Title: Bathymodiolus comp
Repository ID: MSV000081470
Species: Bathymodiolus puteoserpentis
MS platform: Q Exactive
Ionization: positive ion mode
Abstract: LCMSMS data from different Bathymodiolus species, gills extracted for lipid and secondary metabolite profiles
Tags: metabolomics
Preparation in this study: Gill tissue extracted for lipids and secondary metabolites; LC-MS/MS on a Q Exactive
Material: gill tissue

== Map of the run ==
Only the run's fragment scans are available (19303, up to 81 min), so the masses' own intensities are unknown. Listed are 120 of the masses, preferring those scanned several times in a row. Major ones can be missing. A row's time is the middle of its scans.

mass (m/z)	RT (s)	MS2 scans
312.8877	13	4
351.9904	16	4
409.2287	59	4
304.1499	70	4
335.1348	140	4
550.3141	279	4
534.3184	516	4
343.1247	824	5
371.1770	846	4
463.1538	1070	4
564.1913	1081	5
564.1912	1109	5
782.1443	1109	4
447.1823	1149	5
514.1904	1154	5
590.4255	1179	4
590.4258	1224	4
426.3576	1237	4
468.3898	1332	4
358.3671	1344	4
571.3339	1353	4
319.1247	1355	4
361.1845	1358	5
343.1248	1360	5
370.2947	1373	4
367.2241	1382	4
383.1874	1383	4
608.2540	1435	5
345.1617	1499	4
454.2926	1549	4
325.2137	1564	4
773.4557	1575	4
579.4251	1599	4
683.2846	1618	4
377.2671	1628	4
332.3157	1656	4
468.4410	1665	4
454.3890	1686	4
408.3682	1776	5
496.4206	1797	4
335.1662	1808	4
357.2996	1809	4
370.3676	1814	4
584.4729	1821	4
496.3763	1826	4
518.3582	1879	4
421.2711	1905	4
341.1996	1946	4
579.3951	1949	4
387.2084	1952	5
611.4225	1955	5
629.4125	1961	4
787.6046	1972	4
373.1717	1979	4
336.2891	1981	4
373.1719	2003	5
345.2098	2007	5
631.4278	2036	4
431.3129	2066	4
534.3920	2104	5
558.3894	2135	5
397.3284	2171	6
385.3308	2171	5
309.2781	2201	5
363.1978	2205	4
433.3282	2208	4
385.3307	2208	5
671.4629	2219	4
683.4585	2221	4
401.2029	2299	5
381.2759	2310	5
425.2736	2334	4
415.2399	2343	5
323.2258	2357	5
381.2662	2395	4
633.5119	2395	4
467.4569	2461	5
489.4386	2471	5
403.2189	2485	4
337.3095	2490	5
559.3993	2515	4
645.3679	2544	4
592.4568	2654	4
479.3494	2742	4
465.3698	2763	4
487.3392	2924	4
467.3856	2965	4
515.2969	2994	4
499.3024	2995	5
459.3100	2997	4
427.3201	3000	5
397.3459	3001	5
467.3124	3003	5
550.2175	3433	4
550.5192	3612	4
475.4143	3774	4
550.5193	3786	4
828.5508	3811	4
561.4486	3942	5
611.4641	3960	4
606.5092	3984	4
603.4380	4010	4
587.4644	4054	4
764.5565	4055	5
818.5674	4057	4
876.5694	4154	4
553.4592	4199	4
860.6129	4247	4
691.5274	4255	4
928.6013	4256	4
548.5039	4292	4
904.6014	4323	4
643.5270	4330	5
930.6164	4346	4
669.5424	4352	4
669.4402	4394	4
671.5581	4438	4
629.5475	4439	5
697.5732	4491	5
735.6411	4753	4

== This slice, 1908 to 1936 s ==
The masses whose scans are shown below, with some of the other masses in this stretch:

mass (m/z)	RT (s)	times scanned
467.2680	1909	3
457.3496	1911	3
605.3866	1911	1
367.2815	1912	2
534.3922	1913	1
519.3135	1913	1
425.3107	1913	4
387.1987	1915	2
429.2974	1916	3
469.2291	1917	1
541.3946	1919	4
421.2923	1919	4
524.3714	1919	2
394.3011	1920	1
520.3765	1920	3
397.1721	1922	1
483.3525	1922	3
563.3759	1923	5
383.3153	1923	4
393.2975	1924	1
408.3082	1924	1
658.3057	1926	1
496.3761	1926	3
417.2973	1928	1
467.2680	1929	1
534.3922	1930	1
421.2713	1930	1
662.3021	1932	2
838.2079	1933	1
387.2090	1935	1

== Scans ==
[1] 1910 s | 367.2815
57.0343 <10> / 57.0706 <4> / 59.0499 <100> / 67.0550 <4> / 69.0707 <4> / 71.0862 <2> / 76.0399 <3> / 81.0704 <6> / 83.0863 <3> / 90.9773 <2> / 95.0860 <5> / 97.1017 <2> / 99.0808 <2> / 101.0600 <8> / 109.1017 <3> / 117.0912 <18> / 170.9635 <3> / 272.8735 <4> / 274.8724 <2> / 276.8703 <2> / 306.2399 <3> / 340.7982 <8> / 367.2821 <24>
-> Likely formula C20H40O4 ([M+Na]+, ion C20H40NaO4+).
Fragment ions:
  367.2821: precursor
  117.0912: C6H13O2+
  101.0600: C5H9O2+
  95.0860: C7H11+
  81.0704: C6H9+
  59.0499: C3H7O+
  57.0343: C3H5O+

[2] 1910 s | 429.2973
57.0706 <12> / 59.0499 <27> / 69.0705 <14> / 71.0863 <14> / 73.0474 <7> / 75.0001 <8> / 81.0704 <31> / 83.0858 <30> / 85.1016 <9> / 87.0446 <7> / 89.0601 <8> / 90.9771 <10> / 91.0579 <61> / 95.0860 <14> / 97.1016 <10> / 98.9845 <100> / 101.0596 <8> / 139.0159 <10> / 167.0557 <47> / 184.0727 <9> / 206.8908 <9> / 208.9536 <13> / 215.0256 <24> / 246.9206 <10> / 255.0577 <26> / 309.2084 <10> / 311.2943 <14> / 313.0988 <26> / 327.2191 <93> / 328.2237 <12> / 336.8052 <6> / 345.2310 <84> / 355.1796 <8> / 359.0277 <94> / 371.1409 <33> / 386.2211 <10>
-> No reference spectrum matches. No formula scored well. Small ions: 101.0596 C5H9O2+, 97.1016 C7H13+, 95.0860 C7H11+, 89.0601 C4H9O2+, 87.0446 C4H7O2+, 85.1016 C6H13+, 83.0858 C6H11+, 81.0704 C6H9+, 71.0863 C5H11+, 69.0705 C5H9+.

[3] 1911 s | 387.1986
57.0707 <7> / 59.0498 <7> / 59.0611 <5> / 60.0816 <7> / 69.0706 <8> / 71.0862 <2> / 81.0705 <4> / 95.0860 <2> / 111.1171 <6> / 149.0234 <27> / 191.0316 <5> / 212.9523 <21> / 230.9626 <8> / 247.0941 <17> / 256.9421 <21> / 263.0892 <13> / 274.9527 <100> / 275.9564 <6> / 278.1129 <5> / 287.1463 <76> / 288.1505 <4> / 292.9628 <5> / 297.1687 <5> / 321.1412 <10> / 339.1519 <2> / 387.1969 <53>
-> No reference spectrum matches. No formula scored well. Small ions: 111.1171 C8H15+, 69.0706 C5H9+, 59.0498 C3H7O+.

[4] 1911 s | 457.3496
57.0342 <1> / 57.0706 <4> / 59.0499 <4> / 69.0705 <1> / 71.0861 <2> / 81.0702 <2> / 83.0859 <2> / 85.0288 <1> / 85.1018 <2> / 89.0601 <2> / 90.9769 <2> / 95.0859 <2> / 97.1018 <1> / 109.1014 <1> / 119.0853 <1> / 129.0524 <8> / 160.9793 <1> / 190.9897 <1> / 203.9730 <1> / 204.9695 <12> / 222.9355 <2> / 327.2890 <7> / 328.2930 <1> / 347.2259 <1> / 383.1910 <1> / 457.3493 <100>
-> Best ion formula, uncertain: C24H50NaO6+.
Fragment ions:
  457.3493: precursor
  129.0524: C4H10NaO3+
  119.0853: C9H11+
  109.1014: C8H13+
  97.1018: C7H13+
  95.0859: C7H11+
  85.1018: C6H13+
  85.0288: C4H5O2+
  83.0859: C6H11+
  81.0702: C6H9+
  71.0861: C5H11+
  69.0705: C5H9+
  59.0499: C3H7O+
  57.0706: C4H9+
  57.0342: C3H5O+

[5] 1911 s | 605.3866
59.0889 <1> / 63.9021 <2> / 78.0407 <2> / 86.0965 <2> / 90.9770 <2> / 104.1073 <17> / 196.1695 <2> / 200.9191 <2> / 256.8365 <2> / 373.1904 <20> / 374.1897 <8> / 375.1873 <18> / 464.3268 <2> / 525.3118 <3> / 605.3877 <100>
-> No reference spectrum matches. No formula scored well. Small ions: 104.1073 C5H14NO+, 86.0965 C5H12N+.

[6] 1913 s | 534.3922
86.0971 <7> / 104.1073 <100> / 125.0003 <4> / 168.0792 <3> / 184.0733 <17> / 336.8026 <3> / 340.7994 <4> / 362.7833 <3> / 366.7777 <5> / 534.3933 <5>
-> Best ion formula, uncertain: C28H57NO6P+.
Fragment ions:
  534.3933: precursor
  184.0733: C5H15NO4P+
  104.1073: C5H14NO+
  86.0971: C5H12N+

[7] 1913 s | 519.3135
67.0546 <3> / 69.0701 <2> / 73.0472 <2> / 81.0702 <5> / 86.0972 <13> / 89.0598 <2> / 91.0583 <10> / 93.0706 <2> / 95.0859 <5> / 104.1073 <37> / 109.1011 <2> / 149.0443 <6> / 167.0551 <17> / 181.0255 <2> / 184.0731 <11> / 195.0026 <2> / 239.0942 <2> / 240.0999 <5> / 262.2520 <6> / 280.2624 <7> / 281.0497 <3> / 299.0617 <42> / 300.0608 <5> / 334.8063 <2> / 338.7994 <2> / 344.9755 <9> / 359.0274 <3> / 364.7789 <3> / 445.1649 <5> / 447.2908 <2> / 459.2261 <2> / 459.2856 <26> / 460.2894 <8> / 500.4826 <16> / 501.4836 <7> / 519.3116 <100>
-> Reads as siloxane background ion. This scan alone may not settle the call.

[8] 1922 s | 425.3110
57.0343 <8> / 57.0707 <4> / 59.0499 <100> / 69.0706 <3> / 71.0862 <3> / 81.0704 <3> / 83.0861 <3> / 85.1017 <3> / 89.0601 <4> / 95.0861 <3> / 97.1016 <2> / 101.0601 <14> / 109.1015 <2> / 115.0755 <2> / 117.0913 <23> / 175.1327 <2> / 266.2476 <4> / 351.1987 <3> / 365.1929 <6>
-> Likely PPG (7), CC(O)COC(C)COC(C)COC(C)COC(C)COC(C)COC(C)CO (C21H44O8, [M+H]+). Likely class: Organooxygen compounds.
Fragment ions:
  117.0913: C6H13O2+
  101.0601: C5H9O2+
  89.0601: C4H9O2+ from *COC(C)CO
  59.0499: C3H7O+
  57.0343: C3H5O+
Ranked candidates for C21H44O8 [M+H]+:
  PPG (7), CC(O)COC(C)COC(C)COC(C)COC(C)COC(C)COC(C)CO, p=0.70
  something else, p=0.30

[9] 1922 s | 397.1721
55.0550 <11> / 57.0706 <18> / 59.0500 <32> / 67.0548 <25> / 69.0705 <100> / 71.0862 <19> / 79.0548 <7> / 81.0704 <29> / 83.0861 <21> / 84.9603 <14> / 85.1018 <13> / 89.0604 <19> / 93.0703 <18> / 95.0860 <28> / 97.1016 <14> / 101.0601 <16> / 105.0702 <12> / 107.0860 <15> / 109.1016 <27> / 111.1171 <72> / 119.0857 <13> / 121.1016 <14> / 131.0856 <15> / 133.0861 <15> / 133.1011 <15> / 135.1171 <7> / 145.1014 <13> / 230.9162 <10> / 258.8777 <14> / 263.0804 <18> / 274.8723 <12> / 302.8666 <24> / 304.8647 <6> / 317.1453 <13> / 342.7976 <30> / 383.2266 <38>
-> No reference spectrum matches. No formula scored well. Small ions: 145.1014 C11H13+, 135.1171 C10H15+, 133.1011 C10H13+, 133.0861 C6H13O3+, 131.0856 C10H11+, 121.1016 C9H13+, 119.0857 C9H11+, 111.1171 C8H15+, 109.1016 C8H13+, 107.0860 C8H11+, 105.0702 C8H9+, 101.0601 C5H9O2+, 97.1016 C7H13+, 95.0860 C7H11+, 93.0703 C7H9+, 89.0604 C4H9O2+, 85.1018 C6H13+, 83.0861 C6H11+, 81.0704 C6H9+, 79.0548 C6H7+, 71.0862 C5H11+, 69.0705 C5H9+, 67.0548 C5H7+.

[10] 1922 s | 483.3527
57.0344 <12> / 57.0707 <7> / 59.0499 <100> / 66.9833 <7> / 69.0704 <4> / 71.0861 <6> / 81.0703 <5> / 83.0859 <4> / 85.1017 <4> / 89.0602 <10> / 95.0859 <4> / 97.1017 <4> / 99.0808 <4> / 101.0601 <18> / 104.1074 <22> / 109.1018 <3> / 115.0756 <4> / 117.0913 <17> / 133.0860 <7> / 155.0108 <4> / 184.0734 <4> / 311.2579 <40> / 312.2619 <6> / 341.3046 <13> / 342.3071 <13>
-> Likely PPG (8), CC(O)COC(C)COC(C)COC(C)COC(C)COC(C)COC(C)COC(C)CO or a close isomer (C24H50O9, [M+H]+). Likely class: Organooxygen compounds.
Fragment ions:
  133.0860: C6H13O3+
  117.0913: C6H13O2+
  101.0601: C5H9O2+
  95.0859: C7H11+
  89.0602: C4H9O2+
  85.1017: C6H13+
  81.0703: C6H9+
  71.0861: C5H11+
  59.0499: C3H7O+
  57.0707: C4H9+
  57.0344: C3H5O+
Ranked candidates for C24H50O9 [M+H]+:
  PPG (8), CC(O)COC(C)COC(C)COC(C)COC(C)COC(C)COC(C)COC(C)CO, p=0.21
  CC(O)COC(C)COC(C)COC(C)COCC(C)OCC(C)OCC(C)OCC(C)O, p=0.13
  something else, p=0.66

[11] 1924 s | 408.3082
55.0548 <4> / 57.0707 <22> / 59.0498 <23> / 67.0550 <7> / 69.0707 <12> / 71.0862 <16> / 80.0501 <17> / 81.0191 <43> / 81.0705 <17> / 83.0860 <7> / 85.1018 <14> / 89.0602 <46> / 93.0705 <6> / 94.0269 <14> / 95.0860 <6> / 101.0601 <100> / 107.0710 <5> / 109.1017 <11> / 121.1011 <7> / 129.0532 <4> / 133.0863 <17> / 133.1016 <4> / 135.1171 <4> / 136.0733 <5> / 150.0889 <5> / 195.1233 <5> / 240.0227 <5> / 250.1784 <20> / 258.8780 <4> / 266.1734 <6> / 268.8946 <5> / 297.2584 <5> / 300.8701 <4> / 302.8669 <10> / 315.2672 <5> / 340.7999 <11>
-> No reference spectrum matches. No formula scored well. Small ions: 133.0863 C6H13O3+, 121.1011 C9H13+, 109.1017 C8H13+, 101.0601 C5H9O2+, 95.0860 C7H11+, 93.0705 C7H9+, 89.0602 C4H9O2+, 85.1018 C6H13+, 83.0860 C6H11+, 81.0705 C6H9+, 80.0501 C5H6N+, 71.0862 C5H11+, 67.0550 C5H7+, 59.0498 C3H7O+.

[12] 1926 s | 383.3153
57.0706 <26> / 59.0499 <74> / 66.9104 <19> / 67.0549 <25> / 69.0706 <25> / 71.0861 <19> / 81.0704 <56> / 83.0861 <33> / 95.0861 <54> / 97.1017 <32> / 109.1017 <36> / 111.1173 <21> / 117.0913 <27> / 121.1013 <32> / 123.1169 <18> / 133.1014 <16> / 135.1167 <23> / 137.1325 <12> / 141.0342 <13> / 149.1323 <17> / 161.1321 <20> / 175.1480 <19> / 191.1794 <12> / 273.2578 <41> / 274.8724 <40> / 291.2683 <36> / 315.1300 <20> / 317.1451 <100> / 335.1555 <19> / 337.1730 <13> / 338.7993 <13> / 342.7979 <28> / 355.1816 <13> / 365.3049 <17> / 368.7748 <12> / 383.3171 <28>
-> Ion formula C23H43O4+; adduct and structure open.
Fragment ions:
  383.3171: precursor
  365.3049: C23H41O3+
  291.2683: C20H35O+
  273.2578: C20H33+
  191.1794: C14H23+
  175.1480: C13H19+
  161.1321: C12H17+
  149.1323: C11H17+
  137.1325: C10H17+
  135.1167: C10H15+
  133.1014: C10H13+
  123.1169: C9H15+
  121.1013: C9H13+
  117.0913: C6H13O2+
  111.1173: C8H15+
  109.1017: C8H13+
  97.1017: C7H13+
  95.0861: C7H11+
  83.0861: C6H11+
  81.0704: C6H9+
  71.0861: C5H11+
  69.0706: C5H9+
  67.0549: C5H7+
  59.0499: C3H7O+
  57.0706: C4H9+

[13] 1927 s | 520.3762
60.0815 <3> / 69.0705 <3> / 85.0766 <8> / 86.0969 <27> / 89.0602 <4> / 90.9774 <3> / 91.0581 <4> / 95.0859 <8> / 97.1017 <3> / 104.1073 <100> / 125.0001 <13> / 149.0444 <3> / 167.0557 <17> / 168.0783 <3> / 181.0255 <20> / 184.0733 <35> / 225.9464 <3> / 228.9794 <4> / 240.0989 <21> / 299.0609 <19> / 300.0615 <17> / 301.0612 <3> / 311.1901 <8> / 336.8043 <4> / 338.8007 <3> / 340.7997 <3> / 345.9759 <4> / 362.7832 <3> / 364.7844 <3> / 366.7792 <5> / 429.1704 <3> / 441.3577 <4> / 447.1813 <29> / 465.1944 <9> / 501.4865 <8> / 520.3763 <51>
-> Probably LPC O-19:2, C27H54NO6P, as [M+H]+.
Fragment ions:
  520.3763: precursor
  184.0733: C5H15NO4P+
  125.0001: C2H6O4P+
  104.1073: C5H14NO+
  95.0859: C7H11+
  86.0969: C5H12N+

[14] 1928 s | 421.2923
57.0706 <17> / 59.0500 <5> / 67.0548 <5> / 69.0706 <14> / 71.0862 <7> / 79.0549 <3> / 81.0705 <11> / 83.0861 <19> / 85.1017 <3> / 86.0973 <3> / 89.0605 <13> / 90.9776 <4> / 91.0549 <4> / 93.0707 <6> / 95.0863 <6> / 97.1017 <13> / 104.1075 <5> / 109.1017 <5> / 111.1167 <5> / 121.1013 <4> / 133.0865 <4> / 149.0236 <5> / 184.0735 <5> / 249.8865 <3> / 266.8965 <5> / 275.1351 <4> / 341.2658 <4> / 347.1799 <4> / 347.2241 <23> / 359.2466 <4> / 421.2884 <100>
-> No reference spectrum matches. No formula scored well. Small ions: 133.0865 C6H13O3+, 121.1013 C9H13+, 111.1167 C8H15+, 109.1017 C8H13+, 104.1075 C5H14NO+, 97.1017 C7H13+, 95.0863 C7H11+, 93.0707 C7H9+, 91.0549 C7H7+, 89.0605 C4H9O2+, 85.1017 C6H13+, 83.0861 C6H11+, 81.0705 C6H9+, 79.0549 C6H7+, 71.0862 C5H11+, 69.0706 C5H9+, 67.0548 C5H7+, 57.0706 C4H9+.

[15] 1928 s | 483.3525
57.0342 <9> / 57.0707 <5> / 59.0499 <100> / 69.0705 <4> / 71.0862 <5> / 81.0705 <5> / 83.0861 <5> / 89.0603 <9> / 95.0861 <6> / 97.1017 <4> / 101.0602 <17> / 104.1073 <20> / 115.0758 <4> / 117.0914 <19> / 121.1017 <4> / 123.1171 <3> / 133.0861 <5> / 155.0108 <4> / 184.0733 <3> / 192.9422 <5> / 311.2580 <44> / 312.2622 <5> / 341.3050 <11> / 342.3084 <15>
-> Likely PPG (8), CC(O)COC(C)COC(C)COC(C)COC(C)COC(C)COC(C)COC(C)CO or a close isomer (C24H50O9, [M+H]+).
Fragment ions:
  341.3050: C21H41O3+
  133.0861: C6H13O3+
  117.0914: C6H13O2+
  115.0758: C6H11O2+
  101.0602: C5H9O2+
  95.0861: C7H11+
  89.0603: C4H9O2+
  83.0861: C6H11+
  81.0705: C6H9+
  71.0862: C5H11+
  59.0499: C3H7O+
  57.0707: C4H9+
  57.0342: C3H5O+
Ranked candidates for C24H50O9 [M+H]+:
  PPG (8), CC(O)COC(C)COC(C)COC(C)COC(C)COC(C)COC(C)COC(C)CO, p=0.21
  CC(O)COC(C)COC(C)COC(C)COCC(C)OCC(C)OCC(C)OCC(C)O, p=0.13
  something else, p=0.66

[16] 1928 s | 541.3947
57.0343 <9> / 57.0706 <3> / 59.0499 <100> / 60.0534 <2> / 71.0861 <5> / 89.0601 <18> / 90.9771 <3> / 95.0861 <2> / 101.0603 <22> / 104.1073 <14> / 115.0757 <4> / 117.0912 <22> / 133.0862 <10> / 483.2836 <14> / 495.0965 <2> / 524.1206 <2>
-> Likely PPG (9), CC(O)COC(C)COC(C)COC(C)COC(C)COC(C)COC(C)COC(C)COC(C)CO or a close isomer (C27H56O10, [M+H]+). Likely class: Organooxygen compounds.
Fragment ions:
  133.0862: C6H13O3+
  117.0912: C6H13O2+
  101.0603: C5H9O2+
  89.0601: C4H9O2+
  71.0861: C5H11+
  59.0499: C3H7O+
  57.0343: C3H5O+
Ranked candidates for C27H56O10 [M+H]+:
  PPG (9), CC(O)COC(C)COC(C)COC(C)COC(C)COC(C)COC(C)COC(C)COC(C)CO, p=0.49
  something else, p=0.51

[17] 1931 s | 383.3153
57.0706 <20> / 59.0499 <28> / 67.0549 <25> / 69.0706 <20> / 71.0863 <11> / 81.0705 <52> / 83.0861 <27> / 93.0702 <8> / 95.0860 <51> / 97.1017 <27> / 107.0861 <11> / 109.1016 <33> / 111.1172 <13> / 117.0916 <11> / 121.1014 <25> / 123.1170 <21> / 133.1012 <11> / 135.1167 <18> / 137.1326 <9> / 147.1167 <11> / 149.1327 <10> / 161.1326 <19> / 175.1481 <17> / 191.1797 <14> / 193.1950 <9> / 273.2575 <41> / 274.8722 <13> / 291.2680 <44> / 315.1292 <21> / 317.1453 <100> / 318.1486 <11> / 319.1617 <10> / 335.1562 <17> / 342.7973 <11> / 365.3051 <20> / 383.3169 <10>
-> Ion formula C23H43O4+; adduct and structure open.
Fragment ions:
  383.3169: precursor
  365.3051: C23H41O3+
  291.2680: C20H35O+
  273.2575: C20H33+
  193.1950: C14H25+
  191.1797: C14H23+
  175.1481: C13H19+
  161.1326: C12H17+
  149.1327: C11H17+
  147.1167: C11H15+
  137.1326: C10H17+
  135.1167: C10H15+
  133.1012: C10H13+
  123.1170: C9H15+
  121.1014: C9H13+
  117.0916: C6H13O2+
  111.1172: C8H15+
  109.1016: C8H13+
  107.0861: C8H11+
  97.1017: C7H13+
  95.0860: C7H11+
  93.0702: C7H9+
  83.0861: C6H11+
  81.0705: C6H9+
  71.0863: C5H11+
  69.0706: C5H9+
  67.0549: C5H7+
  59.0499: C3H7O+
  57.0706: C4H9+

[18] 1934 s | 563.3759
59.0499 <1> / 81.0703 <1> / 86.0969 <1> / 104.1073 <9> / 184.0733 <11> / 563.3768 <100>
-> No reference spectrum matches. No formula scored well. Small ions: 104.1073 C5H14NO+, 86.0969 C5H12N+, 81.0703 C6H9+.

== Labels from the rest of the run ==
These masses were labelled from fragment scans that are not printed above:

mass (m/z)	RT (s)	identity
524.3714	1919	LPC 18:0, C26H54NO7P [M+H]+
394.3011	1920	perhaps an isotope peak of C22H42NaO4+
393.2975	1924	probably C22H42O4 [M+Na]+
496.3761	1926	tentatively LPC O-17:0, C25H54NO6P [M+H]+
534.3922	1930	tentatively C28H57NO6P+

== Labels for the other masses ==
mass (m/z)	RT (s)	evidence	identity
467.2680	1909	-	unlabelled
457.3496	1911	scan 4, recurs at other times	tentatively C24H50NaO6+ (perhaps background, or a peak's tail)
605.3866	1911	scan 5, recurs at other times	unlabelled (perhaps background, or a peak's tail)
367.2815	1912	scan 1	probably C20H40O4 [M+Na]+
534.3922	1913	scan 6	tentatively C28H57NO6P+
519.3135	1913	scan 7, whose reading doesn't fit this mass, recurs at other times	unlabelled (perhaps background, or a peak's tail)
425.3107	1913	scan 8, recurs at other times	likely PPG (7), C21H44O8 [M+H]+, usually a lab contaminant (perhaps background, or a peak's tail)
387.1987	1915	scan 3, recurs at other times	unlabelled (perhaps background, or a peak's tail)
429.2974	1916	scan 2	unlabelled
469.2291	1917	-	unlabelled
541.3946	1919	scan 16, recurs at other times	likely PPG (9) or an isomer, C27H56O10 [M+H]+, usually a lab contaminant (perhaps background, or a peak's tail)
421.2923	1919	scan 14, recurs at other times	unlabelled (perhaps background, or a peak's tail)
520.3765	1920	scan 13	likely LPC O-19:2, C27H54NO6P [M+H]+
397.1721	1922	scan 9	unlabelled
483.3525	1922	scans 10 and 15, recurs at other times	likely PPG (8) or an isomer, C24H50O9 [M+H]+, usually a lab contaminant (perhaps background, or a peak's tail)
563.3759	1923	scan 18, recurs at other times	unlabelled (perhaps background, or a peak's tail)
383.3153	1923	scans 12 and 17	C23H43O4+
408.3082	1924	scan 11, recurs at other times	unlabelled (perhaps background, or a peak's tail)
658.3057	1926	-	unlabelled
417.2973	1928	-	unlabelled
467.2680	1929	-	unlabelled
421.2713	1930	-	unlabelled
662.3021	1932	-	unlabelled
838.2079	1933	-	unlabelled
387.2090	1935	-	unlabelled